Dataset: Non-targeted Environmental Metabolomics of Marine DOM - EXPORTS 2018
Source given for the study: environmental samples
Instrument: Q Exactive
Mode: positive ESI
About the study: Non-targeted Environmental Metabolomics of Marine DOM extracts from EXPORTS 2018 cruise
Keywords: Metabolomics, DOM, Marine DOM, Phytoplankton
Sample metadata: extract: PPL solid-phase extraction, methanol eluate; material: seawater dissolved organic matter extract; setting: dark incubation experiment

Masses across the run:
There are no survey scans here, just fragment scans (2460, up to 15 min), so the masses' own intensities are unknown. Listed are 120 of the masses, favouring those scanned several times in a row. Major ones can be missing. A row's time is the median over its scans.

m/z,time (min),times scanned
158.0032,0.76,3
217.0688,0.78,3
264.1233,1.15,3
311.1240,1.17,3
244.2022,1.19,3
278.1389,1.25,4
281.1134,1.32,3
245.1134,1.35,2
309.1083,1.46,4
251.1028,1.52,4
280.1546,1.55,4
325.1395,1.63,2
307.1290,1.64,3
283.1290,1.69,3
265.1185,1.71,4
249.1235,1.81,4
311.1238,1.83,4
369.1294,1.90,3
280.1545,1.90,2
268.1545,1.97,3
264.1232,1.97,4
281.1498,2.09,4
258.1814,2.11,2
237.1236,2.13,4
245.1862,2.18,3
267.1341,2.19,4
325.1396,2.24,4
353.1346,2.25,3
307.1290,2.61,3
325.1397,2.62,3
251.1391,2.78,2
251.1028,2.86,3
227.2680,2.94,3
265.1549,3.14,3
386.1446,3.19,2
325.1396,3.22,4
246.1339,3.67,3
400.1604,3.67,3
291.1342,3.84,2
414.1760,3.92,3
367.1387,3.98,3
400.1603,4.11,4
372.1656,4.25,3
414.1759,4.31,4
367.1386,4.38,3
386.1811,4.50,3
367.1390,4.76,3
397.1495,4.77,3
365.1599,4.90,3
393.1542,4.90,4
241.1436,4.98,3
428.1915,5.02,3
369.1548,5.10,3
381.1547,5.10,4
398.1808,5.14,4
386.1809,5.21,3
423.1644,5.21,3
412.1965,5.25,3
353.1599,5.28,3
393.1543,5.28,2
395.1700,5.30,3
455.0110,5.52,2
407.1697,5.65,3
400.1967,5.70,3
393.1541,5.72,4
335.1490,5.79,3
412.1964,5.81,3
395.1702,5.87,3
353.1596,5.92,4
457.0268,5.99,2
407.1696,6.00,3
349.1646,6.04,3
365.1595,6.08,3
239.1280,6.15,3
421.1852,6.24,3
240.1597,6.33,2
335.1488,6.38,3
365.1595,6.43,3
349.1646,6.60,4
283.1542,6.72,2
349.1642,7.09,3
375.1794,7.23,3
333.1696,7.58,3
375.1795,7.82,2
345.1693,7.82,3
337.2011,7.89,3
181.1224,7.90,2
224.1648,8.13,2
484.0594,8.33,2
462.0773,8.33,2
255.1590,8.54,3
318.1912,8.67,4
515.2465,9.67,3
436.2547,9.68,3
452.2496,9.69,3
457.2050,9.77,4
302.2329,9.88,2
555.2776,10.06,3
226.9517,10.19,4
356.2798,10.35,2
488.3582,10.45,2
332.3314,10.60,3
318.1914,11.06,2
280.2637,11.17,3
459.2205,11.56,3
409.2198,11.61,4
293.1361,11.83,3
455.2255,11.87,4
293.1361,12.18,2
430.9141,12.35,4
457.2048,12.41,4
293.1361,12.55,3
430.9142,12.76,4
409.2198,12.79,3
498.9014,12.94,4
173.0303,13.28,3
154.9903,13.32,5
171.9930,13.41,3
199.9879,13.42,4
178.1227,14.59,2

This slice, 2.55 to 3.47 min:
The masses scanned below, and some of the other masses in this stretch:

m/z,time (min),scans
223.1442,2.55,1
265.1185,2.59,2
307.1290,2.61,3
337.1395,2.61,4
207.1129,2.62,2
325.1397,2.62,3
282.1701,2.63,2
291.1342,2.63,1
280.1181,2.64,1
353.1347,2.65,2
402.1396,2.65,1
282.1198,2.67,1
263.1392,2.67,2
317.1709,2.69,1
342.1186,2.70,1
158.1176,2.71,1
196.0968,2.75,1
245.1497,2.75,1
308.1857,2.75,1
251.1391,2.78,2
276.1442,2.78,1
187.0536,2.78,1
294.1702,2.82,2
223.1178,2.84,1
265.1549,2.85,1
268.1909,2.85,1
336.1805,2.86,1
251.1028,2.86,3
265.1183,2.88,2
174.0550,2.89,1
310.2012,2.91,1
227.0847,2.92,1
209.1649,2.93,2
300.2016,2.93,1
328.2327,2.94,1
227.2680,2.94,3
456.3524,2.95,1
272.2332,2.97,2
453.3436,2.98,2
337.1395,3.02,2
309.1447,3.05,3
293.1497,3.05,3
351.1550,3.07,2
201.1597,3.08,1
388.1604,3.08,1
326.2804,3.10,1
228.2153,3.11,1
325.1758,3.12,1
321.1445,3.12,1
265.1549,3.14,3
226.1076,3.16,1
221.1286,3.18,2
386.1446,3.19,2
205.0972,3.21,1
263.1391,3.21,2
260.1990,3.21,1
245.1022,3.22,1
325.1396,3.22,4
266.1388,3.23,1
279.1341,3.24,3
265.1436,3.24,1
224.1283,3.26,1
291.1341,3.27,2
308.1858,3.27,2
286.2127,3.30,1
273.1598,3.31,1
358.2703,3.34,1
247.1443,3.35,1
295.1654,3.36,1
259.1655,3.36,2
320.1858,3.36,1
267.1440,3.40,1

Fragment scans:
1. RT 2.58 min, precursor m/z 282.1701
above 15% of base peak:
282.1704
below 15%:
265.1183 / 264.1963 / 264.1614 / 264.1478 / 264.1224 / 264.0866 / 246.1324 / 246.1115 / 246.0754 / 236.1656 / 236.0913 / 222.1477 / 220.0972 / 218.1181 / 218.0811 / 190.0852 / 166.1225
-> Ion C15H24NO4+, likely [M+H]+ of C15H23NO4; structure open.

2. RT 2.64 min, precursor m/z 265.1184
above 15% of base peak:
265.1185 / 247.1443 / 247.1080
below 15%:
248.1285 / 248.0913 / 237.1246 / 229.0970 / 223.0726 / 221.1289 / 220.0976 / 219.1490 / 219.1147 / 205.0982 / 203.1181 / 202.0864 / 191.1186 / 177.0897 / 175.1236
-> Composition C13H17N2O4+; not identified further. Confidence 0.99.
Peak assignments:
- 175.1236 = C11H15N2+ loss of C2H2O4
- 191.1186 = C11H15N2O+ loss of C2H2O3
- 202.0864 = C12H12NO2+ loss of CH5NO2
- 203.1181 = C12H15N2O+ loss of CH2O3
- 205.0982 = C11H13N2O2+ loss of C2H4O2
- 220.0976 = C12H14NO3+ loss of CH3NO
- 221.1289 = C12H17N2O2+ loss of CO2
- 229.0970 = C13H13N2O2+ loss of 2 H2O
- 247.1080 = C13H15N2O3+ loss of H2O
- 248.0913 = C13H14NO4+ loss of NH3
- 265.1185 = C13H17N2O4+ (precursor)

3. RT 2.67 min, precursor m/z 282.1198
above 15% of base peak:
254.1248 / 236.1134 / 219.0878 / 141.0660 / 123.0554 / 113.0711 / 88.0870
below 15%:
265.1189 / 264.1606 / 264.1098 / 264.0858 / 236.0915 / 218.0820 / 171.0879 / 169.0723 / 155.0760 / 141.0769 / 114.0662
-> Ion C11H16N5O4+, likely [M+H]+ of C11H15N5O4; structure open. Confidence 0.83.
Peak assignments:
- 88.0870 = C3H10N3+
- 113.0711 = C5H9N2O+
- 114.0662 = C4H8N3O+
- 123.0554 = C6H7N2O+
- 141.0660 = C6H9N2O2+
- 141.0769 = C5H9N4O+
- 169.0723 = C6H9N4O2+
- 171.0879 = C6H11N4O2+
- 219.0878 = C10H11N4O2+ loss of CH5NO2
- 236.1134 = C10H14N5O2+ loss of CH2O2
- 254.1248 = C10H16N5O3+ loss of CO
- 264.0858 = C11H12N4O4+•
- 264.1098 = C11H14N5O3+ loss of H2O

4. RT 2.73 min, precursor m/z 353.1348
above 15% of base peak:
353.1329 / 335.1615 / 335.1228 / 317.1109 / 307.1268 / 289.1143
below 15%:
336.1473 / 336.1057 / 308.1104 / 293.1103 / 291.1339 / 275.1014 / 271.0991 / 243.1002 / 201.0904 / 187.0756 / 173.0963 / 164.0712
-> Best ion formula, uncertain: C16H21N2O7+.

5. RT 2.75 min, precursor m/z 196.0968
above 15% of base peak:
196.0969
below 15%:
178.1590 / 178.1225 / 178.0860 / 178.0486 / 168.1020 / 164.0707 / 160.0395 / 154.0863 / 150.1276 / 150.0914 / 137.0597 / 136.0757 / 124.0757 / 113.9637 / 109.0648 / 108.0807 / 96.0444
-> Composition C10H14NO3+; not identified further. Confidence 0.99.
Peak assignments:
- 96.0444 = C5H6NO+
- 108.0807 = C7H10N+ loss of C3H4O3
- 109.0648 = C7H9O+ loss of C3H5NO2
- 124.0757 = C7H10NO+ loss of C3H4O2
- 136.0757 = C8H10NO+ loss of C2H4O2
- 137.0597 = C8H9O2+ loss of C2H5NO
- 150.0914 = C9H12NO+ loss of CH2O2
- 154.0863 = C8H12NO2+ loss of C2H2O
- 164.0707 = C9H10NO2+ loss of CH4O
- 168.1020 = C9H14NO2+ loss of CO
- 178.0860 = C10H12NO2+ loss of H2O
- 196.0969 = C10H14NO3+ (precursor)

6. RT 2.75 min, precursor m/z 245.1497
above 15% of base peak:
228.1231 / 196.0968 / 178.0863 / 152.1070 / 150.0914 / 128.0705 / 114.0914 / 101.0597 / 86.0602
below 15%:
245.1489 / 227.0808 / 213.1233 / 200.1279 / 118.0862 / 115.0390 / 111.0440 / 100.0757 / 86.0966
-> Composition C11H21N2O4+; not identified further. Confidence 0.99.
Peak assignments:
- 86.0602 = C4H8NO+
- 86.0966 = C5H12N+
- 100.0757 = C5H10NO+
- 101.0597 = C5H9O2+
- 111.0440 = C6H7O2+
- 114.0914 = C6H12NO+
- 115.0390 = C5H7O3+
- 118.0862 = C5H12NO2+
- 128.0705 = C6H10NO2+
- 150.0914 = C9H12NO+
- 152.1070 = C9H14NO+ loss of C2H7NO3
- 178.0863 = C10H12NO2+
- 196.0968 = C10H14NO3+
- 200.1279 = C10H18NO3+ loss of CH3NO
- 213.1233 = C10H17N2O3+ loss of CH4O
- 228.1231 = C11H18NO4+ loss of NH3
- 245.1489 = C11H21N2O4+ (precursor)

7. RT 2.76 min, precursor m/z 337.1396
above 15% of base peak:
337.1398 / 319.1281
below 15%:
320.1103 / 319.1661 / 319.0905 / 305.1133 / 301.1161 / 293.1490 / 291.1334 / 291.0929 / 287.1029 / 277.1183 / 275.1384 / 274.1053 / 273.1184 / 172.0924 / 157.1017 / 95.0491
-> Best ion formula, uncertain: C16H21N2O6+. Confidence 0.85.
Peak assignments:
- 95.0491 = C6H7O+
- 157.1017 = C12H13+
- 275.1384 = C15H19N2O3+ loss of CH2O3
- 277.1183 = C14H17N2O4+ loss of C2H4O2
- 287.1029 = C15H15N2O4+
- 291.1334 = C15H19N2O4+ loss of CH2O2
- 293.1490 = C15H21N2O4+ loss of CO2
- 305.1133 = C15H17N2O5+ loss of CH4O
- 319.1281 = C16H19N2O5+ loss of H2O
- 337.1398 = C16H21N2O6+ (precursor)

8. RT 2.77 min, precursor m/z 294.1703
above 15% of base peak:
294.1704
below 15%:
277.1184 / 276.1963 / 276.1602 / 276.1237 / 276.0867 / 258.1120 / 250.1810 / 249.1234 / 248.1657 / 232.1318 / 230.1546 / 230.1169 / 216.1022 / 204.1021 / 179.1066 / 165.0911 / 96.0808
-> Composition C16H24NO4+; not identified further. Confidence 0.99.
Peak assignments:
- 96.0808 = C6H10N+
- 165.0911 = C10H13O2+
- 179.1066 = C11H15O2+
- 204.1021 = C12H14NO2+ loss of C4H10O2
- 216.1022 = C13H14NO2+
- 230.1169 = C14H16NO2+
- 230.1546 = C15H20NO+ loss of CH2O2 + H2O
- 250.1810 = C15H24NO2+ loss of CO2
- 276.1602 = C16H22NO3+ loss of H2O
- 294.1704 = C16H24NO4+ (precursor)

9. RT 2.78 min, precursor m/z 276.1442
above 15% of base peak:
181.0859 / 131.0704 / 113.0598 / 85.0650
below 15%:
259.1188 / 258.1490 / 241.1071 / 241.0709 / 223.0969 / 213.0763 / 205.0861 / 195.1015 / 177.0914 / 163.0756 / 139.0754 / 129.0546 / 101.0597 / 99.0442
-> Composition C12H22NO6+; not identified further. Confidence 1.00.
Peak assignments:
- 85.0650 = C5H9O+
- 99.0442 = C5H7O2+
- 101.0597 = C5H9O2+
- 113.0598 = C6H9O2+
- 129.0546 = C6H9O3+
- 131.0704 = C6H11O3+
- 139.0754 = C8H11O2+
- 177.0914 = C11H13O2+
- 181.0859 = C10H13O3+
- 195.1015 = C11H15O3+
- 223.0969 = C12H15O4+ loss of 2 H2O + NH3
- 241.1071 = C12H17O5+ loss of H2O + NH3

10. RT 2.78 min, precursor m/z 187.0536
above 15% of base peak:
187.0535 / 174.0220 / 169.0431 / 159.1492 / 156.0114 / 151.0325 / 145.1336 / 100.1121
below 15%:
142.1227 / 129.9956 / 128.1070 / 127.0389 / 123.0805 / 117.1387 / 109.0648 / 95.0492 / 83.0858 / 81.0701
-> Ion C7H11N2O2S+, likely [M+H]+ of C7H10N2O2S; structure open. Confidence 0.96. Class: Azoles.
Peak assignments:
- 83.0858 = C6H11+
- 109.0648 = C7H9O+ loss of H2N2OS
- 129.9956 = C4H4NO2S+ loss of C3H7N
- 151.0325 = C7H7N2S+ loss of 2 H2O
- 156.0114 = C6H6NO2S+ loss of CH5N
- 169.0431 = C7H9N2OS+ loss of H2O
- 187.0535 = C7H11N2O2S+ (precursor)
Possible structures for C7H10N2O2S [M+H]+ (probability):
- 2-(1-hydroxyethyl)-N-methyl-1,3-thiazole-4-carboxamide, CNC(=O)c1csc(C(C)O)n1: 47%
- other: 53%

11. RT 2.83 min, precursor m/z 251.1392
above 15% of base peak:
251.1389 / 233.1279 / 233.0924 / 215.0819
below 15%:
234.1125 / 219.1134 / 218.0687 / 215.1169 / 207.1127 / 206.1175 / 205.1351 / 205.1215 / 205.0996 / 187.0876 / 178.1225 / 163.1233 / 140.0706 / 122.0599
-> Best ion formula, uncertain: C13H19N2O3+.

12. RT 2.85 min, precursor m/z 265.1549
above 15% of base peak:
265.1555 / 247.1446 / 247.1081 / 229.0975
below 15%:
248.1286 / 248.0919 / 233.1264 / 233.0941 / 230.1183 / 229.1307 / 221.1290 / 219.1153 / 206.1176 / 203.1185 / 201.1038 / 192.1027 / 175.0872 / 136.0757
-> Composition C14H21N2O3+; not identified further. This scan alone may not settle the call.

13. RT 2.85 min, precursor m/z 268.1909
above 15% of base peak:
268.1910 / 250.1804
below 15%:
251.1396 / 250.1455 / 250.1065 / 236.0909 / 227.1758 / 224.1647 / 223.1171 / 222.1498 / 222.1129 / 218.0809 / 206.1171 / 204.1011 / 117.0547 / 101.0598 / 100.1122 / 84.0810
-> Composition C15H26NO3+; not identified further. Confidence 0.97.
Peak assignments:
- 84.0810 = C5H10N+
- 100.1122 = C6H14N+
- 101.0598 = C5H9O2+
- 117.0547 = C5H9O3+
- 206.1171 = C12H16NO2+
- 222.1498 = C13H20NO2+ loss of C2H6O
- 224.1647 = C13H22NO2+ loss of C2H4O
- 250.1804 = C15H24NO2+ loss of H2O
- 268.1910 = C15H26NO3+ (precursor)

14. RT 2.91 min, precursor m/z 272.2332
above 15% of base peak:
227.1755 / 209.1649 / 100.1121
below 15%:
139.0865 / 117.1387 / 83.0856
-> Neutral losses: C2H7N to 227.1755. Candidate ion formulas, none certain: C14H30N3O2+ 0.88. If right, neutral C14H29N3O2, [M+H]+. If C14H30N3O2+: peaks explained: 227.1755 C12H23N2O2+, 209.1649 C12H21N2O+, 100.1121 C6H14N+. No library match.

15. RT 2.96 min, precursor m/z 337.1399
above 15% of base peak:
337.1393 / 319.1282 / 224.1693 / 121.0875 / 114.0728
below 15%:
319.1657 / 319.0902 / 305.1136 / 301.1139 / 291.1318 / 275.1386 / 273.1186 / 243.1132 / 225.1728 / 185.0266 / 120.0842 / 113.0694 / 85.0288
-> Best ion formula, uncertain: C16H21N2O6+. This scan alone may not settle the call.

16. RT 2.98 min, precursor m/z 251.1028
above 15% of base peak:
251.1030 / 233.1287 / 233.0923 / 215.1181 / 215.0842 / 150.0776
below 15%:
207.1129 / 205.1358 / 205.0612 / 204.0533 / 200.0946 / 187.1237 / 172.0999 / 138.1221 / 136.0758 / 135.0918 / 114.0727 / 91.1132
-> Best ion formula, uncertain: C12H15N2O4+.

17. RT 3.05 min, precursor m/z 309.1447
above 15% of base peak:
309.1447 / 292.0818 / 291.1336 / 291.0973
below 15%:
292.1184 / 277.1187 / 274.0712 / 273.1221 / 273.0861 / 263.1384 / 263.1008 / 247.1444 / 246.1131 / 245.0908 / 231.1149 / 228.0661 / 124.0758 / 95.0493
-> Composition C15H21N2O5+; not identified further. This scan alone may not settle the call. Confidence 0.97.
Peak assignments:
- 95.0493 = C6H7O+
- 124.0758 = C7H10NO+
- 228.0661 = C13H10NO3+
- 246.1131 = C14H16NO3+ loss of CH5NO2
- 247.1444 = C14H19N2O2+ loss of CH2O3
- 263.1384 = C14H19N2O3+ loss of CH2O2
- 277.1187 = C14H17N2O4+ loss of CH4O
- 291.1336 = C15H19N2O4+ loss of H2O
- 292.1184 = C15H18NO5+ loss of NH3
- 309.1447 = C15H21N2O5+ (precursor)

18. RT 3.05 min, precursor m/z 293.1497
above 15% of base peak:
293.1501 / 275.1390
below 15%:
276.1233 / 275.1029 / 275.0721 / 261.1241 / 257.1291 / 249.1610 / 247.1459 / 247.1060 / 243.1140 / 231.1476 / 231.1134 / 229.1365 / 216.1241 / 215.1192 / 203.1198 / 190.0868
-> Composition C15H21N2O4+; not identified further. This scan alone may not settle the call. Confidence 0.98.
Peak assignments:
- 190.0868 = C11H12NO2+
- 231.1134 = C13H15N2O2+ loss of C2H6O2
- 257.1291 = C15H17N2O2+ loss of 2 H2O
- 261.1241 = C14H17N2O3+ loss of CH4O
- 275.1390 = C15H19N2O3+ loss of H2O
- 276.1233 = C15H18NO4+ loss of NH3
- 293.1501 = C15H21N2O4+ (precursor)

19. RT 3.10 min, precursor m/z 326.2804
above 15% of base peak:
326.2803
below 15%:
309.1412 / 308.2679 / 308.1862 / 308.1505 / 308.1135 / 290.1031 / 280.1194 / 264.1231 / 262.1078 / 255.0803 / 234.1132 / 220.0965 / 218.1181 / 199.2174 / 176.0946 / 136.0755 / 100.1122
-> Low-mass fragments fit 100.1122 C6H14N+. Formula: undetermined. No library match.

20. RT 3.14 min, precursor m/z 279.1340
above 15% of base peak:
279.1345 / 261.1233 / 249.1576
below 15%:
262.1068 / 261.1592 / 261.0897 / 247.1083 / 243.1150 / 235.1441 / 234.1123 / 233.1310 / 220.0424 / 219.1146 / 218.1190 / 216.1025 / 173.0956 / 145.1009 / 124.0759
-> Best ion formula, uncertain: C14H19N2O4+. Confidence 0.86.
Peak assignments:
- 124.0759 = C7H10NO+
- 145.1009 = C11H13+
- 173.0956 = C12H13O+
- 216.1025 = C13H14NO2+ loss of CH5NO2
- 234.1123 = C13H16NO3+ loss of CH3NO
- 235.1441 = C13H19N2O2+ loss of CO2
- 247.1083 = C13H15N2O3+ loss of CH4O
- 261.1233 = C14H17N2O3+ loss of H2O
- 262.1068 = C14H16NO4+ loss of NH3
- 279.1345 = C14H19N2O4+ (precursor)

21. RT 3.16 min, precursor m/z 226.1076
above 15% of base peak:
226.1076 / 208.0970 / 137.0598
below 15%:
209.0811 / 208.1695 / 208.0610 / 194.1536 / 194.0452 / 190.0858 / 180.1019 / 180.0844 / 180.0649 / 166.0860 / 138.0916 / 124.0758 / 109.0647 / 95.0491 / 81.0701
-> Ion C11H16NO4+, likely [M+H]+ of C11H15NO4; structure open. Confidence 0.87.
Peak assignments:
- 81.0701 = C6H9+
- 95.0491 = C6H7O+
- 109.0647 = C7H9O+
- 124.0758 = C7H10NO+
- 137.0598 = C8H9O2+ loss of C3H7NO2
- 138.0916 = C8H12NO+ loss of C3H4O3
- 166.0860 = C9H12NO2+ loss of C2H4O2
- 180.0649 = C9H10NO3+ loss of C2H6O
- 180.1019 = C10H14NO2+ loss of CH2O2
- 190.0858 = C11H12NO2+ loss of 2 H2O
- 208.0970 = C11H14NO3+ loss of H2O
- 209.0811 = C11H13O4+ loss of NH3
- 226.1076 = C11H16NO4+ (precursor)

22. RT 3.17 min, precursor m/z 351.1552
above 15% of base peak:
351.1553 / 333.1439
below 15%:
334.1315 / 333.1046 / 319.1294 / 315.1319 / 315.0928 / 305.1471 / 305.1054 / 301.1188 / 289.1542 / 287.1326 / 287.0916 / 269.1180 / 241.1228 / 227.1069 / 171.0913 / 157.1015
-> Best ion formula, uncertain: C17H23N2O6+. Confidence 0.85.
Peak assignments:
- 157.1015 = C12H13+
- 171.0913 = C11H11N2+
- 227.1069 = C15H15O2+
- 241.1228 = C16H17O2+
- 287.0916 = C16H15O5+
- 289.1542 = C16H21N2O3+ loss of CH2O3
- 301.1188 = C16H17N2O4+
- 319.1294 = C16H19N2O5+ loss of CH4O
- 333.1439 = C17H21N2O5+ loss of H2O
- 351.1553 = C17H23N2O6+ (precursor)

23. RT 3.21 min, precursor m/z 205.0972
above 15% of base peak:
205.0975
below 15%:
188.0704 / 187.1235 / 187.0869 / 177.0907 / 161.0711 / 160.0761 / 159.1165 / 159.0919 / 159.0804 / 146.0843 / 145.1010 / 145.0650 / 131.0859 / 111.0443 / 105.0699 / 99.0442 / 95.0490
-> Composition C11H13N2O2+; not identified further. Confidence 1.00.
Peak assignments:
- 95.0490 = C6H7O+
- 99.0442 = C5H7O2+
- 105.0699 = C8H9+
- 111.0443 = C6H7O2+ loss of C5H6N2
- 131.0859 = C10H11+ loss of CH2N2O2
- 145.0650 = C10H9O+ loss of CH4N2O
- 159.0919 = C10H11N2+ loss of CH2O2
- 160.0761 = C10H10NO+ loss of CH3NO
- 161.0711 = C9H9N2O+ loss of C2H4O
- 187.0869 = C11H11N2O+ loss of H2O
- 188.0704 = C11H10NO2+ loss of NH3
- 205.0975 = C11H13N2O2+ (precursor)

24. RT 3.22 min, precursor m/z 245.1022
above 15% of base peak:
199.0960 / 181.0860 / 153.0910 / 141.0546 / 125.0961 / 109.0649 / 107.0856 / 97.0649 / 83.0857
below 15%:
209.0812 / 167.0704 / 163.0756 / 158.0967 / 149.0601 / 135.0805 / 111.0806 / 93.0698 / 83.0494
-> Composition C11H17O6+; not identified further. Confidence 0.99.
Peak assignments:
- 83.0494 = C5H7O+
- 83.0857 = C6H11+
- 93.0698 = C7H9+
- 97.0649 = C6H9O+
- 107.0856 = C8H11+
- 109.0649 = C7H9O+
- 111.0806 = C7H11O+
- 125.0961 = C8H13O+
- 135.0805 = C9H11O+
- 141.0546 = C7H9O3+
- 149.0601 = C9H9O2+
- 153.0910 = C9H13O2+ loss of C2H4O4
- 163.0756 = C10H11O2+
- 167.0704 = C9H11O3+ loss of C2H6O3
- 181.0860 = C10H13O3+ loss of CH2O2 + H2O
- 199.0960 = C10H15O4+ loss of CH2O2
- 209.0812 = C11H13O4+ loss of 2 H2O

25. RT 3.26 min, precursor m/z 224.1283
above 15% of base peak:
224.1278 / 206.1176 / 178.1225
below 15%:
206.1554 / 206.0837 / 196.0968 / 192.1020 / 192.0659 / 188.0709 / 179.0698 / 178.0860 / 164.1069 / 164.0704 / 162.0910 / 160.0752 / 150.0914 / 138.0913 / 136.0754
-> Composition C12H18NO3+; not identified further. Confidence 1.00.
Peak assignments:
- 136.0754 = C8H10NO+ loss of C4H8O2
- 164.1069 = C10H14NO+ loss of C2H4O2
- 178.0860 = C10H12NO2+ loss of C2H6O
- 178.1225 = C11H16NO+ loss of CH2O2
- 179.0698 = C10H11O3+ loss of C2H7N
- 192.1020 = C11H14NO2+ loss of CH4O
- 206.1176 = C12H16NO2+ loss of H2O
- 224.1278 = C12H18NO3+ (precursor)

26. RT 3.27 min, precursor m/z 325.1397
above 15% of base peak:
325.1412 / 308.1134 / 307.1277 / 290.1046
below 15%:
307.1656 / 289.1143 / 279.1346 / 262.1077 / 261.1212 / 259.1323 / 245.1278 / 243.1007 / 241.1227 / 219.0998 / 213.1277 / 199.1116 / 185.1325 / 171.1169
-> Composition C15H21N2O6+; not identified further. This scan alone may not settle the call. Confidence 0.95.
Peak assignments:
- 171.1169 = C13H15+
- 185.1325 = C14H17+
- 199.1116 = C14H15O+
- 245.1278 = C14H17N2O2+ loss of CH4O4
- 262.1077 = C14H16NO4+ loss of CH5NO2
- 279.1346 = C14H19N2O4+ loss of CH2O2
- 308.1134 = C15H18NO6+ loss of NH3
- 325.1412 = C15H21N2O6+ (precursor)

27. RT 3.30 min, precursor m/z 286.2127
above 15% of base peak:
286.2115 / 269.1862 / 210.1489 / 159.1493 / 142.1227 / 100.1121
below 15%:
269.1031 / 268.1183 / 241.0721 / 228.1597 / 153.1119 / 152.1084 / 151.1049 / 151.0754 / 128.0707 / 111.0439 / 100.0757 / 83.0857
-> Ion C14H28N3O3+, likely [M+H]+ of C14H27N3O3; structure open. Confidence 0.84.
Peak assignments:
- 83.0857 = C6H11+
- 100.0757 = C5H10NO+
- 100.1121 = C6H14N+
- 111.0439 = C6H7O2+
- 128.0707 = C6H10NO2+
- 142.1227 = C8H16NO+
- 159.1493 = C8H19N2O+
- 210.1489 = C12H20NO2+ loss of C2H8N2O
- 228.1597 = C12H22NO3+ loss of C2H6N2
- 269.1862 = C14H25N2O3+ loss of NH3
- 286.2115 = C14H28N3O3+ (precursor)

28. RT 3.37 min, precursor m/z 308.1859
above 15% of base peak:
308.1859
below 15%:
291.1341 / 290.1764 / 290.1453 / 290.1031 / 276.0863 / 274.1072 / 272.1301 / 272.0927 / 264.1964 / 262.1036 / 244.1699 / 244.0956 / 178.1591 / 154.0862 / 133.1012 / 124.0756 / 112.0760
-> Best ion formula, uncertain: C17H26NO4+.

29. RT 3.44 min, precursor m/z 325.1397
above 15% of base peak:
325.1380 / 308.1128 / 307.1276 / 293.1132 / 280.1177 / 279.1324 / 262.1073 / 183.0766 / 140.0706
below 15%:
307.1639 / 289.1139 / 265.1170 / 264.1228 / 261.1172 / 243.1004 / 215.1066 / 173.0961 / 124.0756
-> Composition C15H21N2O6+; not identified further. This scan alone may not settle the call. Confidence 0.93.
Peak assignments:
- 124.0756 = C7H10NO+
- 140.0706 = C7H10NO2+
- 173.0961 = C12H13O+
- 183.0766 = C8H11N2O3+
- 215.1066 = C14H15O2+
- 262.1073 = C14H16NO4+ loss of CH5NO2
- 264.1228 = C14H18NO4+ loss of CH3NO2
- 280.1177 = C14H18NO5+ loss of CH3NO
- 293.1132 = C14H17N2O5+ loss of CH4O
- 308.1128 = C15H18NO6+ loss of NH3
- 325.1380 = C15H21N2O6+ (precursor)

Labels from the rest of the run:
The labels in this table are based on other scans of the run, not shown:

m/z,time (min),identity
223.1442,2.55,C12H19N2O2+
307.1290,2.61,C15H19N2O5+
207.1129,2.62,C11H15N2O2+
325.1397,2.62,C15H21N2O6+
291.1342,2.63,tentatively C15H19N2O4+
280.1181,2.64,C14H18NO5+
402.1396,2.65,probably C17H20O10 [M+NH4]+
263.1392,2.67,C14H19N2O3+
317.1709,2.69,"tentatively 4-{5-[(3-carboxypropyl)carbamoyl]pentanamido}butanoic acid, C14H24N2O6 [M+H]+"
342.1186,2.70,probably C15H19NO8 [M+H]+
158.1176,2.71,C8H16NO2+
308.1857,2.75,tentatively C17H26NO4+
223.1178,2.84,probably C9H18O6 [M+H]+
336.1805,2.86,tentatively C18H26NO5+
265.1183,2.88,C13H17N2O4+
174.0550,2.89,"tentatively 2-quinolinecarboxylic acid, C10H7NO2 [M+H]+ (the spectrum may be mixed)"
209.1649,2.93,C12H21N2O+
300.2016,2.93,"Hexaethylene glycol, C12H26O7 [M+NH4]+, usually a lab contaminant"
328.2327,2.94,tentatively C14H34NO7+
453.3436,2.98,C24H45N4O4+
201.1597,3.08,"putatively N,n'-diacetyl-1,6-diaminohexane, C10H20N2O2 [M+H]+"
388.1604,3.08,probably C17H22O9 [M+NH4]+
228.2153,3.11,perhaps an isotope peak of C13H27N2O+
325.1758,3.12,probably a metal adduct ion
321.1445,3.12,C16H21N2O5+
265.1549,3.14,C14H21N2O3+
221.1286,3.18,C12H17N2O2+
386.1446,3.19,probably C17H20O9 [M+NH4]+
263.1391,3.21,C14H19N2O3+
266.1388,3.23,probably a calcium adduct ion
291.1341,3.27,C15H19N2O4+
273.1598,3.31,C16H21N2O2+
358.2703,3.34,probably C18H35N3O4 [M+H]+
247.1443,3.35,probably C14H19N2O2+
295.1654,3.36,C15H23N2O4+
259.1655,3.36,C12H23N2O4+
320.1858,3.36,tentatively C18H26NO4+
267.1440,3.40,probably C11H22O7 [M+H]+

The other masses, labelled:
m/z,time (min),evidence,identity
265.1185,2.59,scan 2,C13H17N2O4+
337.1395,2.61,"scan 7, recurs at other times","tentatively C16H21N2O6+ (perhaps background, or a peak's tail)"
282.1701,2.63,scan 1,probably C15H23NO4 [M+H]+
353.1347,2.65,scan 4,tentatively C16H21N2O7+
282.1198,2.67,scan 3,probably C11H15N5O4 [M+H]+
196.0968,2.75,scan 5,C10H14NO3+
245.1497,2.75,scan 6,C11H21N2O4+
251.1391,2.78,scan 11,tentatively C13H19N2O3+
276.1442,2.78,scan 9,C12H22NO6+
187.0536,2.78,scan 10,probably C7H10N2O2S [M+H]+
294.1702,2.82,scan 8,C16H24NO4+
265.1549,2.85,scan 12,probably C14H21N2O3+
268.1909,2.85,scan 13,C15H26NO3+
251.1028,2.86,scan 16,tentatively C12H15N2O4+
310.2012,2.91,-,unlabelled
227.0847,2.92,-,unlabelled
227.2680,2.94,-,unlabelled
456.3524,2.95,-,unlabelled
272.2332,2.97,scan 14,unlabelled
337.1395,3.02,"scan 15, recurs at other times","tentatively C16H21N2O6+ (perhaps background, or a peak's tail)"
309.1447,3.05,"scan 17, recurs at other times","probably C15H21N2O5+ (perhaps background, or a peak's tail)"
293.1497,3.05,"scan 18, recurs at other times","probably C15H21N2O4+ (perhaps background, or a peak's tail)"
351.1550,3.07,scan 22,tentatively C17H23N2O6+
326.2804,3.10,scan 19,unlabelled
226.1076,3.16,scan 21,probably C11H15NO4 [M+H]+
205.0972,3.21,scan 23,C11H13N2O2+
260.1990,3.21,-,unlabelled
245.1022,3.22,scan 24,C11H17O6+
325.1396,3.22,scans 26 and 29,probably C15H21N2O6+
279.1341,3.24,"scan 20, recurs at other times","tentatively C14H19N2O4+ (perhaps background, or a peak's tail)"
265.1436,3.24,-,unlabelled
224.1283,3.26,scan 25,C12H18NO3+
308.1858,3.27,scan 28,tentatively C17H26NO4+
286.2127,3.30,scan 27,probably C14H27N3O3 [M+H]+